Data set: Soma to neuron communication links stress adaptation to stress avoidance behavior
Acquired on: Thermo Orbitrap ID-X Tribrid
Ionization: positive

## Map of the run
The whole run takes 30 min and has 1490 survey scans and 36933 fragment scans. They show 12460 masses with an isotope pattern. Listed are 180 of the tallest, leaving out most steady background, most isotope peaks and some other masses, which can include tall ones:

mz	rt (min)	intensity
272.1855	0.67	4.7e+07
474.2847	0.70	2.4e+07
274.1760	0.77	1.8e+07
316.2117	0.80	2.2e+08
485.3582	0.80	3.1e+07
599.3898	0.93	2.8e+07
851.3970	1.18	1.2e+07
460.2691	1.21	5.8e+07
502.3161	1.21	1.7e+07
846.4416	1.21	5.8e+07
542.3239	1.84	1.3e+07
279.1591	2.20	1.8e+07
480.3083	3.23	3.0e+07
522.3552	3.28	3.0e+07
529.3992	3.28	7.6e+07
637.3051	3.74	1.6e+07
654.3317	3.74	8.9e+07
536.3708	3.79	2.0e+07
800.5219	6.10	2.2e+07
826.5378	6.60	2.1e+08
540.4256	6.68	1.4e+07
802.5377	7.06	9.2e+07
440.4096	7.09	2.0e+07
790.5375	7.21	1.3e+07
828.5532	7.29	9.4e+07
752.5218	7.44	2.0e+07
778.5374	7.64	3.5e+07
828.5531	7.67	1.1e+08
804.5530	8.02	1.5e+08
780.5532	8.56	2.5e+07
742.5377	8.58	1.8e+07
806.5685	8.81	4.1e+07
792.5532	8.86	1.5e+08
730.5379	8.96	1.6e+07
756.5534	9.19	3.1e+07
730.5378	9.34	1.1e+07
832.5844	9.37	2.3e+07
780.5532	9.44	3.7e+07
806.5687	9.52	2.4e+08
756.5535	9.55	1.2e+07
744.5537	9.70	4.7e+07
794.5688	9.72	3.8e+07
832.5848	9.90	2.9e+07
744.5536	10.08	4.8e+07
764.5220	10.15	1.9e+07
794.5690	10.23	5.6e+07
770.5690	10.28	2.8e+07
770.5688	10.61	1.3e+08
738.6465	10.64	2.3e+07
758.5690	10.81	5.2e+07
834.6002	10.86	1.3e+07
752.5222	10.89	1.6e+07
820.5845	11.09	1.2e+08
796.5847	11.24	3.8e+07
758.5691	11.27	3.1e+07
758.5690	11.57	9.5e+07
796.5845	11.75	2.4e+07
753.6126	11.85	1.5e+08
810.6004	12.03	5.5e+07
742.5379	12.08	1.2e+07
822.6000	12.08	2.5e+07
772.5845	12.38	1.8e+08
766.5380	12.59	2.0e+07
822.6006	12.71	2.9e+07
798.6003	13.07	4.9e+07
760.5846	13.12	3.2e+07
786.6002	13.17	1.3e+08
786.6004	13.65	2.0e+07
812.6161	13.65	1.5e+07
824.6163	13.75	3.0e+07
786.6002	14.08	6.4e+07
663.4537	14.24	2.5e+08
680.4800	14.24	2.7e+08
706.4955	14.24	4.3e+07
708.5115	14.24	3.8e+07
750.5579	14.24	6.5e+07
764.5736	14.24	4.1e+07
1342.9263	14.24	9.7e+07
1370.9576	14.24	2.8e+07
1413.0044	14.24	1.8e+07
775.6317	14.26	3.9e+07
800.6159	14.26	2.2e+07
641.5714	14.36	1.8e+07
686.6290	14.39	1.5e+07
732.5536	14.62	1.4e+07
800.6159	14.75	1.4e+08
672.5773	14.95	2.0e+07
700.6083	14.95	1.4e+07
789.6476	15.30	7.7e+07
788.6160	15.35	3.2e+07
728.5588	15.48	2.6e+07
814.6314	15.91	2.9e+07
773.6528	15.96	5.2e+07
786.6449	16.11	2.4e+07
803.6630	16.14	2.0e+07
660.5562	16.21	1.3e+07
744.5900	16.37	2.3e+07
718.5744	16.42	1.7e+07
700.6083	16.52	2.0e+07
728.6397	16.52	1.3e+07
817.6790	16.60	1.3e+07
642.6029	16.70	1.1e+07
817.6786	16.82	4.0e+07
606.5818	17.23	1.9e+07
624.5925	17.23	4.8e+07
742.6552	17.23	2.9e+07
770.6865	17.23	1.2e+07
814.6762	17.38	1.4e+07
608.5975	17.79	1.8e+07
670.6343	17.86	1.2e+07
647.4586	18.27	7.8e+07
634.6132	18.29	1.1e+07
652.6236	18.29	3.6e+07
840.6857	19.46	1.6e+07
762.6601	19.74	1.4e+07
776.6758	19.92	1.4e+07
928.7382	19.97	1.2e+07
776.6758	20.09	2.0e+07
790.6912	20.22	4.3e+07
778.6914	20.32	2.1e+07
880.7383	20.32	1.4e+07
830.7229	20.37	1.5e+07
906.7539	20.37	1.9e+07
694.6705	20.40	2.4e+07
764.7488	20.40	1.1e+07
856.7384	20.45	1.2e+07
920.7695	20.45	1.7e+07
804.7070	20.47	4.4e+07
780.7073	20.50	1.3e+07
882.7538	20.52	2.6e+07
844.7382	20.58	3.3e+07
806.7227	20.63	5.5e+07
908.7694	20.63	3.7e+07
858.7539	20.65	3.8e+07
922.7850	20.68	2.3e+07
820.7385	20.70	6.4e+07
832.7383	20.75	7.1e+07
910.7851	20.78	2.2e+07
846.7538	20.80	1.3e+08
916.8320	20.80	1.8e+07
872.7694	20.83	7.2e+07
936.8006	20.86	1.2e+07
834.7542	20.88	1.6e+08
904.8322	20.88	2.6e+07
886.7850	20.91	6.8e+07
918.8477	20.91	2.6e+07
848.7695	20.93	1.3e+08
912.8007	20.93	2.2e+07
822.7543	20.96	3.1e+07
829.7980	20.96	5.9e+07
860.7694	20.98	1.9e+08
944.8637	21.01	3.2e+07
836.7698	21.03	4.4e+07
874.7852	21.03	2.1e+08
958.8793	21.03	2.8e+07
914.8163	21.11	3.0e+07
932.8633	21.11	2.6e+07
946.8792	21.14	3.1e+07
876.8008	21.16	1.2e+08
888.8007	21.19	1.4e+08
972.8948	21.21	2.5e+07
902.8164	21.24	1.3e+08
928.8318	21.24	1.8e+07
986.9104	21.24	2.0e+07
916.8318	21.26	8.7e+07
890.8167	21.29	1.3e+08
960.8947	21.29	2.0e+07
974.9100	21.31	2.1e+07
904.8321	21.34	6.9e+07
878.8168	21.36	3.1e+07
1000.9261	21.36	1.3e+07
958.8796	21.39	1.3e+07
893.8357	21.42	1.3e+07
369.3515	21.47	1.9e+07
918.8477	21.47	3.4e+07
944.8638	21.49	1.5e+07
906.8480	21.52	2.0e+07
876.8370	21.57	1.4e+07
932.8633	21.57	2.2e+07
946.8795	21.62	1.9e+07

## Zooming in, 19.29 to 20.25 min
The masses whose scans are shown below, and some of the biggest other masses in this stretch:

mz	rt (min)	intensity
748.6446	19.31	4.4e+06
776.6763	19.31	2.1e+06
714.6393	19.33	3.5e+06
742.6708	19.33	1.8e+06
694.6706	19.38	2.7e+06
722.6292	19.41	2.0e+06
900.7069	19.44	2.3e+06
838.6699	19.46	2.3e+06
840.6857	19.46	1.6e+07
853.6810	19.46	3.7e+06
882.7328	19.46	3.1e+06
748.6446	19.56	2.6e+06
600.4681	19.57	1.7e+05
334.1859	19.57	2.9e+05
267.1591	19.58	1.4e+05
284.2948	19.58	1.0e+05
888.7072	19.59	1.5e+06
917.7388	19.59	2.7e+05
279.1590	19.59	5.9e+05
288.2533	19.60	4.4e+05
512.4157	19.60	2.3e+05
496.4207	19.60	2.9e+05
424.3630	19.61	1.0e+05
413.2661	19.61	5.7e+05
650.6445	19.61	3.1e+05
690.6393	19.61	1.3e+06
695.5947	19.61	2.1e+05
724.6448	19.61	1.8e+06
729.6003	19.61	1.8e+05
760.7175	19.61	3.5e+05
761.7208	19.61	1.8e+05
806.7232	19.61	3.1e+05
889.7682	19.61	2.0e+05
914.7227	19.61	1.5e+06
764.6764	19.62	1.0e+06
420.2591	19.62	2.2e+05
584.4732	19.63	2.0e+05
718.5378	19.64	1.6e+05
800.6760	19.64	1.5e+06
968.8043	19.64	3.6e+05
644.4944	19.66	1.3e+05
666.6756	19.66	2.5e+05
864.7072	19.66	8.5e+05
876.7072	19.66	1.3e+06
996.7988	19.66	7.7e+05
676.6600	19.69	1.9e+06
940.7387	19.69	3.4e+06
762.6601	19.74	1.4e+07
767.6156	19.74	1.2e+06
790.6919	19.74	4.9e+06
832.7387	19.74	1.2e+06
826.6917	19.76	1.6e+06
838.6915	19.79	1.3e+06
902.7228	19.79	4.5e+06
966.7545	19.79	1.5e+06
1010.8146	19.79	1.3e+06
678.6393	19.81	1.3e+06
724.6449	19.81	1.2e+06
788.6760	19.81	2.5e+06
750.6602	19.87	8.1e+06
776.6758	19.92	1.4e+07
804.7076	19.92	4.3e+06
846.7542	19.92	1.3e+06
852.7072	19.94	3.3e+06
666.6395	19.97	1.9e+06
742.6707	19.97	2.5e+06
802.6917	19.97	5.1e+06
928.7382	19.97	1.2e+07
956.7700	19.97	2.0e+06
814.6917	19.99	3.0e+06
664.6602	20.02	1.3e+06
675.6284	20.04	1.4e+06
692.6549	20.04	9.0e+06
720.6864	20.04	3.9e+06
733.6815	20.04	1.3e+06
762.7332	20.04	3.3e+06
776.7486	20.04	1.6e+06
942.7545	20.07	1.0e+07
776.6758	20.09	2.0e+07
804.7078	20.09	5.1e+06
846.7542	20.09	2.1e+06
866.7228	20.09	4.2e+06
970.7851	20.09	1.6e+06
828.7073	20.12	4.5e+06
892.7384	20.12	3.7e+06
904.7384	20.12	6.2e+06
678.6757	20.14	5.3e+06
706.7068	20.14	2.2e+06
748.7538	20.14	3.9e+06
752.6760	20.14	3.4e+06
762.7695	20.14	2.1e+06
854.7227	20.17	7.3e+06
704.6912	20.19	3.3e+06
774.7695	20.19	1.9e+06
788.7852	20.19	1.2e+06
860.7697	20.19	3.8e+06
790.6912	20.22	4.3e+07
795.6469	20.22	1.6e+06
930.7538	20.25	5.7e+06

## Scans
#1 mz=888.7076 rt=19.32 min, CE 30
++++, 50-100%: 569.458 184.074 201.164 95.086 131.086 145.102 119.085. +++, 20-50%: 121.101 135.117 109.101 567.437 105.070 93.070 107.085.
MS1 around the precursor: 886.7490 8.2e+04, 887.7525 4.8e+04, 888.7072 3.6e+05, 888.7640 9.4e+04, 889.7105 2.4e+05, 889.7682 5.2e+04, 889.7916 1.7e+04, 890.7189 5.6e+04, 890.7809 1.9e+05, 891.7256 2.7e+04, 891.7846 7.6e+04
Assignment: Small ions: 121.101 C9H13+, 119.085 C9H11+, 109.101 C8H13+, 107.085 C8H11+, 105.070 C8H9+, 95.086 C7H11+, 93.070 C7H9+.

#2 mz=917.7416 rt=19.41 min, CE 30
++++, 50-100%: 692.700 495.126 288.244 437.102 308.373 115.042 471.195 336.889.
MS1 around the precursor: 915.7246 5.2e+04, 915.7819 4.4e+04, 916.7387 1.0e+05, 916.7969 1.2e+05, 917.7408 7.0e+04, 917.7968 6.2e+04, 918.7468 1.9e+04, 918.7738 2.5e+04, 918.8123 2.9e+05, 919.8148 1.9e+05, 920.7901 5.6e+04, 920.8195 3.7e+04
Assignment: Ion formula probably C59H98NO6+. What was isolated is the M+1 isotope of that ion.

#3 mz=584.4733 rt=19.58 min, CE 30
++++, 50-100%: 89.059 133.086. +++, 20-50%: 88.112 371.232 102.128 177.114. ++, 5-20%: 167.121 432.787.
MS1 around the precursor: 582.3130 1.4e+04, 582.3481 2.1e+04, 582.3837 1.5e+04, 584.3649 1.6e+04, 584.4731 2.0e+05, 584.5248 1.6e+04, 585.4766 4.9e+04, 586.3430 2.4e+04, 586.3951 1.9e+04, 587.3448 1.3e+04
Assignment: Ion formula C30H66NO9+; adduct and structure open. Estimated probability 0.97.
Annotated peaks: m/z 89.059 C4H9O2+ | m/z 133.086 C6H13O3+ | m/z 177.114 C11H15NO+•

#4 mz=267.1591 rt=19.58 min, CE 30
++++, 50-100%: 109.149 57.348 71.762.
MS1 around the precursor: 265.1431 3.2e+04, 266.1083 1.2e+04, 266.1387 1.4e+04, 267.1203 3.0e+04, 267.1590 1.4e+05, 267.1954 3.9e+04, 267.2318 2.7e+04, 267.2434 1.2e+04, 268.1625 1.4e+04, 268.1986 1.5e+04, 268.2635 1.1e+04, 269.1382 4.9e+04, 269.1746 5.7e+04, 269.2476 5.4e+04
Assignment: Ion formula probably C15H23O4+. This scan alone may not settle the call. Some main peaks are unassigned, so the spectrum may be mixed.

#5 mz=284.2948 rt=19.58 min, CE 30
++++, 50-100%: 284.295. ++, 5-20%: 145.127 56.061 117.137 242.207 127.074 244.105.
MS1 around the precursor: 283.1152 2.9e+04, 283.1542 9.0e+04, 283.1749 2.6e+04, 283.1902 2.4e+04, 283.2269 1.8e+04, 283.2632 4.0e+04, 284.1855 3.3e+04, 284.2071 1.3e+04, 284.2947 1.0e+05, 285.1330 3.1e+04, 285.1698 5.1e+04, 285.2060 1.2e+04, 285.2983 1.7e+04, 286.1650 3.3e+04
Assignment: Ion formula probably C18H38NO+.

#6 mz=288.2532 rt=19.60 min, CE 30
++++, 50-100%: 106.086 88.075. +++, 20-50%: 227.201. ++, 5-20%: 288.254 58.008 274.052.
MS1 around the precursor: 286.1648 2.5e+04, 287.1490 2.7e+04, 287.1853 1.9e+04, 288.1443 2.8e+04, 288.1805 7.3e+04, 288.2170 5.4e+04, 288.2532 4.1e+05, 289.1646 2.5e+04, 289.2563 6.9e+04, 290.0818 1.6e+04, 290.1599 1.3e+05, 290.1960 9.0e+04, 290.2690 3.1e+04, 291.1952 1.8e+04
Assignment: [M+H]+ of C16H33NO3: Lauryl diethanolamide, CCCCCCCCCCCC(=O)N(CCO)CCO, or an isomer much like it. Estimated probability 0.99. Likely class: Fatty Acyls.
Ranked candidates for C16H33NO3 [M+H]+: Lauryl diethanolamide, CCCCCCCCCCCC(=O)N(CCO)CCO: 16% | something else: 84%
Annotated peaks: m/z 88.075 C4H10NO+ | m/z 106.086 C4H12NO2+ | m/z 288.254 C16H34NO3+ precursor

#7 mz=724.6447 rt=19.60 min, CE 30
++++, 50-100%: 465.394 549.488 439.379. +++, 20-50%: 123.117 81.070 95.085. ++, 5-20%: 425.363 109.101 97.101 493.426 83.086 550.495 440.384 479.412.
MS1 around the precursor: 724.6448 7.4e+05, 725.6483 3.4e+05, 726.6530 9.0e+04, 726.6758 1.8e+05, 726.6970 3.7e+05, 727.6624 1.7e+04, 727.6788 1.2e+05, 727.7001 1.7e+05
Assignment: triacylglycerol; TG 41:1; C44H82O6; [M+NH4]+.
Annotated peaks: m/z 81.070 C6H9+ | m/z 83.086 C6H11+ | m/z 95.085 C7H11+ | m/z 97.101 C7H13+ | m/z 109.101 C8H13+ | m/z 123.117 C9H15+ | m/z 465.394 C29H53O4+ | m/z 549.488 C35H65O4+

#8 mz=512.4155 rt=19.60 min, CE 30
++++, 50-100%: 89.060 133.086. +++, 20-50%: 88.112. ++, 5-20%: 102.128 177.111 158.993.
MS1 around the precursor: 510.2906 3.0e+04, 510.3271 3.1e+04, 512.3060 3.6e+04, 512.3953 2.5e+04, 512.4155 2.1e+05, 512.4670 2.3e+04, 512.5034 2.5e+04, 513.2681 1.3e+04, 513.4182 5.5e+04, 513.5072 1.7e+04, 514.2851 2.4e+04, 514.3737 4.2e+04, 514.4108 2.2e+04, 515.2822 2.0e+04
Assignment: Ion formula C26H58NO8+; adduct and structure open. Estimated probability 0.99.
Annotated peaks: m/z 89.060 C4H9O2+ | m/z 133.086 C6H13O3+ | m/z 177.111 C8H17O4+

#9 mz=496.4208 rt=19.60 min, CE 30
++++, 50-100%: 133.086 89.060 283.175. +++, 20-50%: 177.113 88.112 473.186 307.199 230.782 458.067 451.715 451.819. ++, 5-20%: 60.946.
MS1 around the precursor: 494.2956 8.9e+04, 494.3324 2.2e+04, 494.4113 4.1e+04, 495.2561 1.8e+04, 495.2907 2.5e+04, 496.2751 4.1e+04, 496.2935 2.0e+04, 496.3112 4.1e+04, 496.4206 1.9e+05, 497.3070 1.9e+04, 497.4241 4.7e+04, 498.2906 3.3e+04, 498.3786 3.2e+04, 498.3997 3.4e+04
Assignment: Ion formula probably C26H58NO7+. Estimated probability 0.68.
Annotated peaks: m/z 283.175 C12H27O7+

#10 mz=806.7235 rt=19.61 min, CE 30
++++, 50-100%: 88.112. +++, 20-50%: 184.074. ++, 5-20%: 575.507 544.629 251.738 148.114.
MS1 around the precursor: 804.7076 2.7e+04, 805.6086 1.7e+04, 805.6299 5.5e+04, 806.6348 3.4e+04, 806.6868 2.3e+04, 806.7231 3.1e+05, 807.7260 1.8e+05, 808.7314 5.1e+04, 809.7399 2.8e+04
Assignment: Ion formula C50H96NO6+; adduct and structure open. This scan alone may not settle the call. Estimated probability 0.94.

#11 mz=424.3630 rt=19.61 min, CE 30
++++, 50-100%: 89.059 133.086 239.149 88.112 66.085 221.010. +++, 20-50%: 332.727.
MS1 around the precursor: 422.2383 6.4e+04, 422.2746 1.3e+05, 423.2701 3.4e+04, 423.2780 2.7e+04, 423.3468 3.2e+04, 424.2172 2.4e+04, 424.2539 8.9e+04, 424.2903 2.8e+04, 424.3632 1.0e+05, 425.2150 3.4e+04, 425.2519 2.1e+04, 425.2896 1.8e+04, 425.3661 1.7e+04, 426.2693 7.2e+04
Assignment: Ion formula C22H50NO6+; adduct and structure open. Estimated probability 0.99.
Annotated peaks: m/z 239.149 C10H23O6+

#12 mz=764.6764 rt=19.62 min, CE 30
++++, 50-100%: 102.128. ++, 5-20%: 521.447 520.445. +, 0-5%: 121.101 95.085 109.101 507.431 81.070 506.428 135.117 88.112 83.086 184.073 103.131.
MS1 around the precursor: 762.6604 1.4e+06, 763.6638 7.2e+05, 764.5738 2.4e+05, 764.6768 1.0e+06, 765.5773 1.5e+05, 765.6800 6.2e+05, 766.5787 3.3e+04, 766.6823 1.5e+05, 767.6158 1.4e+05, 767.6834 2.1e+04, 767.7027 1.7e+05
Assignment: Ion formula C47H90NO6+; adduct and structure open. Estimated probability 0.90. Likely class: Glycerolipids.

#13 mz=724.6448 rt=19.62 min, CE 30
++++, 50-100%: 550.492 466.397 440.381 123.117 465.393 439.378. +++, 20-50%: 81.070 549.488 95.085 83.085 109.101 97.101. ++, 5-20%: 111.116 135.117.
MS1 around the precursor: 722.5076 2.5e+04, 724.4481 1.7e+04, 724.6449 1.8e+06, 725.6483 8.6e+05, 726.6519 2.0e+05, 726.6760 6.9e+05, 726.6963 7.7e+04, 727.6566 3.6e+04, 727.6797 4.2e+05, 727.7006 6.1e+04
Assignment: [M+NH4]+ of TG 41:1, C44H82O6 (rule-based lipid annotation).
Annotated peaks: m/z 81.070 C6H9+ | m/z 83.085 C6H11+ | m/z 95.085 C7H11+ | m/z 97.101 C7H13+ | m/z 109.101 C8H13+ | m/z 111.116 C8H15+ | m/z 123.117 C9H15+ | m/z 135.117 C10H15+ | m/z 439.378 C27H51O4+ | m/z 465.393 C29H53O4+ | m/z 549.488 C35H65O4+

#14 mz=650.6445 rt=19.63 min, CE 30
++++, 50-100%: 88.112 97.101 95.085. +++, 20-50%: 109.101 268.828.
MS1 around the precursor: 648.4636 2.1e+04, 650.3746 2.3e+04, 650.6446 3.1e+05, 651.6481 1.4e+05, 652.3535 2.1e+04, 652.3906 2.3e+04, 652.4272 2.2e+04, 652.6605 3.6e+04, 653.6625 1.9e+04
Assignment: Ion formula C42H84NO3+; adduct and structure open. Estimated probability 0.92.
Annotated peaks: m/z 88.112 C5H14N+ | m/z 95.085 C7H11+ | m/z 97.101 C7H13+ | m/z 109.101 C8H13+

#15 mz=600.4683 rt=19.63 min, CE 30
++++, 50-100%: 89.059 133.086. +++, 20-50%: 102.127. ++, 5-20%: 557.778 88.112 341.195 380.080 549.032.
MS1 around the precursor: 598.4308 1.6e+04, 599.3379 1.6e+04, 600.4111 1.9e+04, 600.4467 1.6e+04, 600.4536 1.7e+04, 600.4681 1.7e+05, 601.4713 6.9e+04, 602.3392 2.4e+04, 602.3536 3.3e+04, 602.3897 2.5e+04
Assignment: Ion formula C30H66NO10+; adduct and structure open. Estimated probability 0.90.
Annotated peaks: m/z 89.059 C4H9O2+ | m/z 133.086 C6H13O3+

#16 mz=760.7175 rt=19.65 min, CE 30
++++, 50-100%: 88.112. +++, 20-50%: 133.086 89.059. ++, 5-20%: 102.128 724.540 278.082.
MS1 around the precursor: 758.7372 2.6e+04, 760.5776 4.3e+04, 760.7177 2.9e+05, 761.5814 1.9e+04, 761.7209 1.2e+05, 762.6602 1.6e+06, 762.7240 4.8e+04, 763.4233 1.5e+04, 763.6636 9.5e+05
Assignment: Small ions: 102.128 C6H16N+, 89.059 C4H9O2+, 88.112 C5H14N+.

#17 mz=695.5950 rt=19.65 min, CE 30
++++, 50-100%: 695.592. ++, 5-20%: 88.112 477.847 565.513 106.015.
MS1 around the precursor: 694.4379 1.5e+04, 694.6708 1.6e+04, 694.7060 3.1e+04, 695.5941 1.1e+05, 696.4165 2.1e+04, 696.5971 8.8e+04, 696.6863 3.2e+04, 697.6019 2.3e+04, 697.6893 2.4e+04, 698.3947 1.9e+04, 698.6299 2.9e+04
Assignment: Ion formula probably C44H80NaO4+. Another ion of the same compound would help confirm this.

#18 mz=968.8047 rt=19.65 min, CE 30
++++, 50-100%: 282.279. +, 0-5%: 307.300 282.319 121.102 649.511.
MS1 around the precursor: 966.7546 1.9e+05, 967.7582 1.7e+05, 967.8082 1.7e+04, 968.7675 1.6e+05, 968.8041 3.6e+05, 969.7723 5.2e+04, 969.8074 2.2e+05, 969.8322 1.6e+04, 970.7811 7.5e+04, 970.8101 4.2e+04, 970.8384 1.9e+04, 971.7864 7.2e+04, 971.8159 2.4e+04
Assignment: Ion formula probably C57H111NO8P+. Estimated probability 0.65.
Ranked candidates for C57H110NO8P [M+H]+: CCCCCCCCC=CCCCCCCCC(=O)OC(COC=CCCCCCCCCCCCCCCCC)COP(=O)(O)OCCNC(=O)CCCCCCCCCCCCCCC: 25% | CCCCCC=CCC=CCCCCCCCCCC(=O)OC(COCCCCCCCCCCCCCCCC)COP(=O)(O)OCCNC(=O)CCCCCCCCCCCCCCC: 4% | CCCCC=CCCCCCCCC(=O)OC(COCCCCCCCCCCCCC=CCCCCCCCC)COP(=O)(O)OCCNC(=O)CCCCCCCCCCCCCCC: 3% | something else: 68%
Annotated peaks: m/z 282.279 C18H36NO+ | m/z 307.300 C21H39O+

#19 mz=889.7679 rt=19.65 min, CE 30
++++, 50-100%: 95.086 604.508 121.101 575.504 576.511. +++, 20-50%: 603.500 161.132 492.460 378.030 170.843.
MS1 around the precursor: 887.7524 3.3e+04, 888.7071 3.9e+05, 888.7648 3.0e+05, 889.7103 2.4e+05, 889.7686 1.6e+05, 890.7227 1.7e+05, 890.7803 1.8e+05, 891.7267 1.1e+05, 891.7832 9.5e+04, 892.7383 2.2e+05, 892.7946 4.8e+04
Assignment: Ion formula probably C55H102NO7+. The spectrum may be mixed.

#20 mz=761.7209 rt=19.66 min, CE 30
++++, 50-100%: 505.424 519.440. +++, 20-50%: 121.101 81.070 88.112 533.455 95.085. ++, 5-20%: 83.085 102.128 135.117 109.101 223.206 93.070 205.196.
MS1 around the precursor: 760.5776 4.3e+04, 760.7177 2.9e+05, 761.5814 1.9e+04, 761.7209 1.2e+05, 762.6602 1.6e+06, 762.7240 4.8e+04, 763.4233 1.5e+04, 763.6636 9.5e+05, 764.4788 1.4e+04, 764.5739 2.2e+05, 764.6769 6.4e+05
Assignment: Small ions: 121.101 C9H13+, 109.101 C8H13+, 102.128 C6H16N+, 95.085 C7H11+, 93.070 C7H9+, 88.112 C5H14N+, 83.085 C6H11+, 81.070 C6H9+.

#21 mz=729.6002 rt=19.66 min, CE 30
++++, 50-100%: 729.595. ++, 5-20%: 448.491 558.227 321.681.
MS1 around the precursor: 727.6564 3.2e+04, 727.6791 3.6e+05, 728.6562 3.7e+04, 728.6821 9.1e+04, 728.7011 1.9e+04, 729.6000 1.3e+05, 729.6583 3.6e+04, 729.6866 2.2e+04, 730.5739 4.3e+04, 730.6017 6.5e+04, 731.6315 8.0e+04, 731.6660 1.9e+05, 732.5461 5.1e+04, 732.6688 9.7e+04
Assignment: Appears at about the same time as scan 7, and the two masses fit one molecule, C44H82O6, as [M+NH4]+ there and [M+Na]+ here. The ion is then C44H82NaO6+.

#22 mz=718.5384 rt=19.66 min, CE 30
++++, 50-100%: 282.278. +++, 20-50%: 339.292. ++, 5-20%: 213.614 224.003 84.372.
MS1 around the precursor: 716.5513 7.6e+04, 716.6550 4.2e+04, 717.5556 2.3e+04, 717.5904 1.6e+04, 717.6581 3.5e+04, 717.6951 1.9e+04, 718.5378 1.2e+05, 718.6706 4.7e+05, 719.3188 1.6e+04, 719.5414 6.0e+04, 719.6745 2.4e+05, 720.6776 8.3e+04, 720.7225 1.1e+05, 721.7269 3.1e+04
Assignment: Ion formula C39H77NO8P+; adduct and structure open. Estimated probability 0.96. Likely class: Glycerophospholipids. The spectrum may be mixed.
Annotated peaks: m/z 282.278 C18H36NO+ | m/z 339.292 C24H37N+•

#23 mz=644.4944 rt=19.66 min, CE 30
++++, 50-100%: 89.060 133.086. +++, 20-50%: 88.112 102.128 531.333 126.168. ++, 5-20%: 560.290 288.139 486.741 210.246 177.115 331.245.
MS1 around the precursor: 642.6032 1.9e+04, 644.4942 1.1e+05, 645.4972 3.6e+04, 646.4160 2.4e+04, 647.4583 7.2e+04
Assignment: Ion formula probably C32H70NO11+. Estimated probability 0.78.
Annotated peaks: m/z 89.060 C4H9O2+ | m/z 133.086 C6H13O3+ | m/z 177.115 C11H15NO+•

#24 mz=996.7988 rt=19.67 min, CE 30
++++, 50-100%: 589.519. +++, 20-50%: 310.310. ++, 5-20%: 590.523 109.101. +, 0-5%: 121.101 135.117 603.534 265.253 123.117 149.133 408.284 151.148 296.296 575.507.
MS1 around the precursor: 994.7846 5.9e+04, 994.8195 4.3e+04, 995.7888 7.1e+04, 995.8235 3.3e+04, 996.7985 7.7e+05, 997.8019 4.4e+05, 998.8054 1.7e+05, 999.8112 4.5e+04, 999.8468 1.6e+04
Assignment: Tentatively CCCCCC=CCC=CCCCCCCCC(=O)OC(COC(=O)CCCCCCCCCCCCCCCC)COP(=O)(O)OCCNC(=O)CCCCCCCCCCCCCCCCC or a related isomer (C58H110NO9P, [M+H]+). Estimated probability 0.53.
Ranked candidates for C58H110NO9P [M+H]+: CCCCCC=CCC=CCCCCCCCC(=O)OC(COC(=O)CCCCCCCCCCCCCCCC)COP(=O)(O)OCCNC(=O)CCCCCCCCCCCCCCCCC: 19% | CCCCCC=CCC=CCCCCCCCC(=O)OCC(COP(=O)(O)OCCNC(=O)CCCCCCCCCCCCCCCCC)OC(=O)CCCCCCCCCCCCCCCC: 13% | something else: 68%
Annotated peaks: m/z 109.101 C8H13+ | m/z 121.101 C9H13+ | m/z 135.117 C10H15+ | m/z 310.310 C20H40NO+ | m/z 589.519 C38H69O4+ | m/z 603.534 C39H71O4+

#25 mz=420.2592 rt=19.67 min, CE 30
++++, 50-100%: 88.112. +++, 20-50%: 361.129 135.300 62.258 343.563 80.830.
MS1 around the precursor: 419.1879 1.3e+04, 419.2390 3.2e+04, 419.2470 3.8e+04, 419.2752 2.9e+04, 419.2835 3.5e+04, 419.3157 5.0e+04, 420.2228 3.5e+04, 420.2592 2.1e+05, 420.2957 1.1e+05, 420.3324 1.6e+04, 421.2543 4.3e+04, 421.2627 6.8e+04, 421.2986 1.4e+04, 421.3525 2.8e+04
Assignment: Ion formula probably C20H38NO8+. This scan alone may not settle the call. Some main peaks are unassigned, so the spectrum may be mixed.

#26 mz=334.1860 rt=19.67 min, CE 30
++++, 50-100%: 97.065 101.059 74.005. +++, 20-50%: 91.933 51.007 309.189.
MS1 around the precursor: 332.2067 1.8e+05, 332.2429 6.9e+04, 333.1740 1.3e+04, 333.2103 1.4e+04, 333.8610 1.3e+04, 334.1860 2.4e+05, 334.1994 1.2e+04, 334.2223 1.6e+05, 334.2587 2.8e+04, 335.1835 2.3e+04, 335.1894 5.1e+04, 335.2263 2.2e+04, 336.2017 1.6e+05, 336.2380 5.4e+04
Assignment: Ion formula C15H28NO7+; adduct and structure open. This scan alone may not settle the call. Estimated probability 0.95.
Annotated peaks: m/z 97.065 C6H9O+ | m/z 101.059 C5H9O2+

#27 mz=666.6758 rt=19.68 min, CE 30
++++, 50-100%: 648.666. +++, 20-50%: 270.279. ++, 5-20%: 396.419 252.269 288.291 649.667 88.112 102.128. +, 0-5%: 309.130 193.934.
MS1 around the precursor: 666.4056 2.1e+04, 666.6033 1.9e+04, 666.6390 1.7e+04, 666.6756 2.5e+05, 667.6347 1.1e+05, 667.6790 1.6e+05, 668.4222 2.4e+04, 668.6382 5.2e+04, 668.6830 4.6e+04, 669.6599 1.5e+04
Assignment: Ion C43H88NO3+, likely [M+H]+ of C43H87NO3; structure open. Estimated probability 1.00. Likely class: Sphingolipids.
Annotated peaks: m/z 88.112 C5H14N+ | m/z 102.128 C6H16N+ | m/z 252.269 C17H34N+ | m/z 270.279 C17H36NO+ | m/z 396.419 C26H54NO+ | m/z 648.666 C43H86NO2+

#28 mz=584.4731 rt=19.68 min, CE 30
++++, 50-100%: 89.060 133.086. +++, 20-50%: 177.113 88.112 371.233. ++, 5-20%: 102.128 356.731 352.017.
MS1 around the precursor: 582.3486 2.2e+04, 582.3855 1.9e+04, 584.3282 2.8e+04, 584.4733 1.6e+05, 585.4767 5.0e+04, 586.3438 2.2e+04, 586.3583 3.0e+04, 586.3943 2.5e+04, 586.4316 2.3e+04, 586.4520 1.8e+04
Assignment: Ion formula C30H66NO9+; adduct and structure open. Estimated probability 0.97.
Annotated peaks: m/z 89.060 C4H9O2+ | m/z 133.086 C6H13O3+ | m/z 177.113 C8H17O4+

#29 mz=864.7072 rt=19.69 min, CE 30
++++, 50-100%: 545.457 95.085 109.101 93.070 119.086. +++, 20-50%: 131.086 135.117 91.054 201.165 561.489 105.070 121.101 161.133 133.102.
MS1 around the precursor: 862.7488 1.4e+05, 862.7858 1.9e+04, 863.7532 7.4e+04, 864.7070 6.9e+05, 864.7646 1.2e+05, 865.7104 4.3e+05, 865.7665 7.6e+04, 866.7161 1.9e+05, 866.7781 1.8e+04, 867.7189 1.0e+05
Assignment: Ion formula C55H94NO6+; adduct and structure open. Estimated probability 0.99.
Annotated peaks: m/z 91.054 C7H7+ | m/z 93.070 C7H9+ | m/z 95.085 C7H11+ | m/z 105.070 C8H9+ | m/z 109.101 C8H13+ | m/z 119.086 C9H11+ | m/z 121.101 C9H13+ | m/z 131.086 C10H11+ | m/z 133.102 C10H13+ | m/z 135.117 C10H15+ | m/z 161.133 C12H17+ | m/z 545.457 C38H59NO+• | m/z 561.489 C39H63NO+•

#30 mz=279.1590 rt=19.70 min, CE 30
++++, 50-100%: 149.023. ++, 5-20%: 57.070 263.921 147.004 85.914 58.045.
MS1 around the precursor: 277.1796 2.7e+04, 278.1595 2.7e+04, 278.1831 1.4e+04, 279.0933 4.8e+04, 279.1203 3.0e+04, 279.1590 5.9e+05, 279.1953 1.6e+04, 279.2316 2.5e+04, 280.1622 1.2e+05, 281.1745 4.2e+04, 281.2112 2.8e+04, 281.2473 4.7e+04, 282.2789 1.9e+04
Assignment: Ion C16H23O4+, likely [M+H]+ of C16H22O4; structure open. Estimated probability 0.95. Likely class: Benzene and substituted derivatives.
Annotated peaks: m/z 57.070 C4H9+ | m/z 149.023 C8H5O3+

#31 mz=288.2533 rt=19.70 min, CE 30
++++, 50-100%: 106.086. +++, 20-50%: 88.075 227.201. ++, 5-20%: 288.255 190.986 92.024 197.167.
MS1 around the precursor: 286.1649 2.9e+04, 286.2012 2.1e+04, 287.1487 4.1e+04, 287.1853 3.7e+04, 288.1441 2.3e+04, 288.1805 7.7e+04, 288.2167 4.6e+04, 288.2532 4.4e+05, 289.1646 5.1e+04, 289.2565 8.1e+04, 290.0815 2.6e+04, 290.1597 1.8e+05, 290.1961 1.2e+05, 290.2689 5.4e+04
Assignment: [M+H]+ of C16H33NO3: Lauryl diethanolamide, CCCCCCCCCCCC(=O)N(CCO)CCO, or an isomer much like it. Estimated probability 0.98.
Ranked candidates for C16H33NO3 [M+H]+: Lauryl diethanolamide, CCCCCCCCCCCC(=O)N(CCO)CCO: 16% | something else: 84%
Annotated peaks: m/z 88.075 C4H10NO+ | m/z 106.086 C4H12NO2+ | m/z 227.201 C14H27O2+ | m/z 288.255 C16H34NO3+ precursor

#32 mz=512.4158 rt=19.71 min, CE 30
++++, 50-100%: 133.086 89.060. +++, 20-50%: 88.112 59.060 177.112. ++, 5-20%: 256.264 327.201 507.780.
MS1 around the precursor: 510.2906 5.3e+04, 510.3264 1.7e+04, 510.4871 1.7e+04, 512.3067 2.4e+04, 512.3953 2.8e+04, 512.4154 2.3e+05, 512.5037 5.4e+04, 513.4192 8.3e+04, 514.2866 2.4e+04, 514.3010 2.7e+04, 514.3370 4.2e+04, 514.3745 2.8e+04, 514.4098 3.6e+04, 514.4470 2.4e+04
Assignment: Ion formula C26H58NO8+; adduct and structure open. Estimated probability 0.99.
Annotated peaks: m/z 89.060 C4H9O2+ | m/z 133.086 C6H13O3+ | m/z 177.112 C8H17O4+ | m/z 327.201 C14H31O8+

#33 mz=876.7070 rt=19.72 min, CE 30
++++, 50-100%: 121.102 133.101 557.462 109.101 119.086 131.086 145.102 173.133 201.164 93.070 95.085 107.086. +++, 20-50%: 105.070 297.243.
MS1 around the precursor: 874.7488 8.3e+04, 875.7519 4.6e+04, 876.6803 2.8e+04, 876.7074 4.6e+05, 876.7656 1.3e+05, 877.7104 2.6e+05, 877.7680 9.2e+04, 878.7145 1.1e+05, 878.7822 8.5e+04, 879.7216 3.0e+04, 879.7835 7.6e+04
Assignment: Ion C56H94NO6+, likely [M+NH4]+ of C56H90O6; structure open. Estimated probability 0.96.
Annotated peaks: m/z 93.070 C7H9+ | m/z 95.085 C7H11+ | m/z 105.070 C8H9+ | m/z 107.086 C8H11+ | m/z 109.101 C8H13+ | m/z 119.086 C9H11+ | m/z 121.102 C9H13+ | m/z 131.086 C10H11+ | m/z 133.101 C10H13+ | m/z 145.102 C11H13+ | m/z 173.133 C13H17+ | m/z 297.243 C18H33O3+

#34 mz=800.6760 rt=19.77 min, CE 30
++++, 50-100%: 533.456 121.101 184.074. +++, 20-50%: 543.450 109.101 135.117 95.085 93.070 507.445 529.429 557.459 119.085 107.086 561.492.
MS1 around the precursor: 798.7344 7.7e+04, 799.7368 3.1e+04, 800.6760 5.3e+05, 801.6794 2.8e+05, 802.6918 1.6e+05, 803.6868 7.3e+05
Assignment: Small ions: 121.101 C9H13+, 119.085 C9H11+, 109.101 C8H13+, 107.086 C8H11+, 95.085 C7H11+, 93.070 C7H9+.

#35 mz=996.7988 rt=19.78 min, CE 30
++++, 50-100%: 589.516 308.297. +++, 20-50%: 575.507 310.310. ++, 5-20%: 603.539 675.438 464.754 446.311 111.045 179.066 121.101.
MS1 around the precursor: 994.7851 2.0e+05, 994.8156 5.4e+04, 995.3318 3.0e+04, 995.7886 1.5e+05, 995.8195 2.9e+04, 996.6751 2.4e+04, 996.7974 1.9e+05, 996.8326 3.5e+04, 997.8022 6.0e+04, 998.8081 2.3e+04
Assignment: Ion formula C58H111NO9P+; adduct and structure open. This scan alone may not settle the call.

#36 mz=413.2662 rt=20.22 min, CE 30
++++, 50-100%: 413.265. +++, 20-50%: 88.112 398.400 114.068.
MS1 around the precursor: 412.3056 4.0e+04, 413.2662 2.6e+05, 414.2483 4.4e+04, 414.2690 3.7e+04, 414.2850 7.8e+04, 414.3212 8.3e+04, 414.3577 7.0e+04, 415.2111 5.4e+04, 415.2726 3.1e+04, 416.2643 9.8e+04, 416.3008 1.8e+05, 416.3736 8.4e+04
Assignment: Ion formula probably C24H38NaO4+. This scan alone may not settle the call.

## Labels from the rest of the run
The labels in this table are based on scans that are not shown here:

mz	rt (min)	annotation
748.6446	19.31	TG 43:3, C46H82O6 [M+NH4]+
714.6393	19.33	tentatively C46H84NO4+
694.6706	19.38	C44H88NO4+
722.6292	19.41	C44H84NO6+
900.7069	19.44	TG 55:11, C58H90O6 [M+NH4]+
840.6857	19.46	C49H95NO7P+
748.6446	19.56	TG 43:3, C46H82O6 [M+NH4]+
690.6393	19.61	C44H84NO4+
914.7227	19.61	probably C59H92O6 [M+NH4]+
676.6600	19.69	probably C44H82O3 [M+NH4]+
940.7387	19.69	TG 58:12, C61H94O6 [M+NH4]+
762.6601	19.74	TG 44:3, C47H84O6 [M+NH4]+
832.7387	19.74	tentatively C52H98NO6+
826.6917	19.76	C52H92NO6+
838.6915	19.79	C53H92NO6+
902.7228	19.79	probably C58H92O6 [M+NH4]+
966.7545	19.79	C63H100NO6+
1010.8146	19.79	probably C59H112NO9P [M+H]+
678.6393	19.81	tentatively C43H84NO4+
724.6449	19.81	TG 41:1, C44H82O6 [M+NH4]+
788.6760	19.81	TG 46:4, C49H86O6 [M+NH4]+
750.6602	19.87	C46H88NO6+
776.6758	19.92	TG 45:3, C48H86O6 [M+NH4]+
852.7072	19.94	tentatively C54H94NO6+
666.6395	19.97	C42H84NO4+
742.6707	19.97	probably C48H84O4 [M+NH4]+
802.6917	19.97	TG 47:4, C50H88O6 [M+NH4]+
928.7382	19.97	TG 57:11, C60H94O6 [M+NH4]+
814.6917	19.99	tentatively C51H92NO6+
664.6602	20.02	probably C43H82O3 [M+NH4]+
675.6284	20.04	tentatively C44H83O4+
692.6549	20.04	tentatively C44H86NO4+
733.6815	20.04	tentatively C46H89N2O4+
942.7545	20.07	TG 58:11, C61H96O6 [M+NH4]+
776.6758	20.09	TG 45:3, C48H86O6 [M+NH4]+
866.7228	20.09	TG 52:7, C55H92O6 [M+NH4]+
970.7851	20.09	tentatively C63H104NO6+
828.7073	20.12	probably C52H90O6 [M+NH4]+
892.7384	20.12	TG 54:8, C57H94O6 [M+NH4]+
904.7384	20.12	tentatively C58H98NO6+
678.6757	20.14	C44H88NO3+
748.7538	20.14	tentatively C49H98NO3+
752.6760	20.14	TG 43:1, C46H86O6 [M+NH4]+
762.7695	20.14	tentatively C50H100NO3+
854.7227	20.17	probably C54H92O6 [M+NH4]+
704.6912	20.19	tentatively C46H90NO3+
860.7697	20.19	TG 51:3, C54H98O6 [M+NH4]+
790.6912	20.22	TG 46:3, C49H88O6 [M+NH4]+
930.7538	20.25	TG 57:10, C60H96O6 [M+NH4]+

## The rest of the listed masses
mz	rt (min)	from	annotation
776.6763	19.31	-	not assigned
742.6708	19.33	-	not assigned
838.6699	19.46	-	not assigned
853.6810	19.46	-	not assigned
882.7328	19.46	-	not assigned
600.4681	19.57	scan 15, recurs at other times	C30H66NO10+ (perhaps background, or a peak's tail)
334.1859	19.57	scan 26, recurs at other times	probably C15H28NO7+ (perhaps background, or a peak's tail)
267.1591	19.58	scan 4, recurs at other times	tentatively C15H23O4+ (the spectrum may be mixed) (perhaps background, or a peak's tail)
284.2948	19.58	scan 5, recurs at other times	tentatively C18H38NO+ (perhaps background, or a peak's tail)
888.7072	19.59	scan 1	not assigned
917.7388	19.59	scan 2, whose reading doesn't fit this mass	not assigned
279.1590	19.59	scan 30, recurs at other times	probably C16H22O4 [M+H]+ (perhaps background, or a peak's tail)
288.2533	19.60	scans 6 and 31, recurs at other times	Lauryl diethanolamide or an isomer, C16H33NO3 [M+H]+, usually a lab contaminant (perhaps background, or a peak's tail)
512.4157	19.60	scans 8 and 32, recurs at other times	C26H58NO8+ (perhaps background, or a peak's tail)
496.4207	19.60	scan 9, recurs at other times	tentatively C26H58NO7+ (perhaps background, or a peak's tail)
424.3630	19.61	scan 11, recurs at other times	C22H50NO6+ (perhaps background, or a peak's tail)
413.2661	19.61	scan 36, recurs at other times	tentatively C24H38NaO4+ (perhaps background, or a peak's tail)
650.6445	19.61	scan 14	C42H84NO3+
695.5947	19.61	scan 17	tentatively C44H80NaO4+
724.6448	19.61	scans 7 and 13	TG 41:1, C44H82O6 [M+NH4]+
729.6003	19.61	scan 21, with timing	probably [M+Na]+ of the molecule that gives 724.6448 (TG 41:1)
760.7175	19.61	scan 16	not assigned
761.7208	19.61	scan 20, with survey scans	probably an isotope peak of 760.7175
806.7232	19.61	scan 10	probably C50H96NO6+
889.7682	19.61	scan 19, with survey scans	probably an isotope peak of 888.7648
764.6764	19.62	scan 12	C47H90NO6+
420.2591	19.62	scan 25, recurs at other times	tentatively C20H38NO8+ (the spectrum may be mixed) (perhaps background, or a peak's tail)
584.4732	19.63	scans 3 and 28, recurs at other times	C30H66NO9+ (perhaps background, or a peak's tail)
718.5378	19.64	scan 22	C39H77NO8P+ (the spectrum may be mixed)
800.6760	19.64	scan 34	not assigned
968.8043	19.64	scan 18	tentatively C57H111NO8P+
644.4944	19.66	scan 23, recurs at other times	tentatively C32H70NO11+ (perhaps background, or a peak's tail)
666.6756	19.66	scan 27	probably C43H87NO3 [M+H]+
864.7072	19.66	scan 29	C55H94NO6+
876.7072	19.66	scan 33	probably C56H90O6 [M+NH4]+
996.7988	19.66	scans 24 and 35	tentatively CCCCCC=CCC=CCCCCCCCC(=O)OC(COC(=O)CCCCCCCCCCCCCCCC)COP(=O)(O)OCCNC(=O)CCCCCCCCCCCCCCCCC or an isomer, C58H110NO9P [M+H]+
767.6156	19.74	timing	probably [M+Na]+ of the molecule that gives 762.6601 (TG 44:3)
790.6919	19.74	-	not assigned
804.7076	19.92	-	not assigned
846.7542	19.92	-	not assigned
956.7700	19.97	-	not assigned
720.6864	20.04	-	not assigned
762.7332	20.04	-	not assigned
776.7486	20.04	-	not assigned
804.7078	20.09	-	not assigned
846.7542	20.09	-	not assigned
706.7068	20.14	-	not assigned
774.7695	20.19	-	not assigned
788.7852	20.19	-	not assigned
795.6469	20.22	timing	probably [M+Na]+ of the molecule that gives 790.6912 (TG 46:3)

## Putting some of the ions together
- At 19.61 min, 2 masses probably come from one molecule, TG 41:1 (C44H82O6): 724.6448 [M+NH4]+ and 729.6003 [M+Na]+.
- At 19.74 min, 2 masses probably come from one molecule, TG 44:3 (C47H84O6): 762.6601 [M+NH4]+ and 767.6156 [M+Na]+.
- At 20.22 min, 2 masses probably come from one molecule, TG 46:3 (C49H88O6): 790.6912 [M+NH4]+ and 795.6469 [M+Na]+.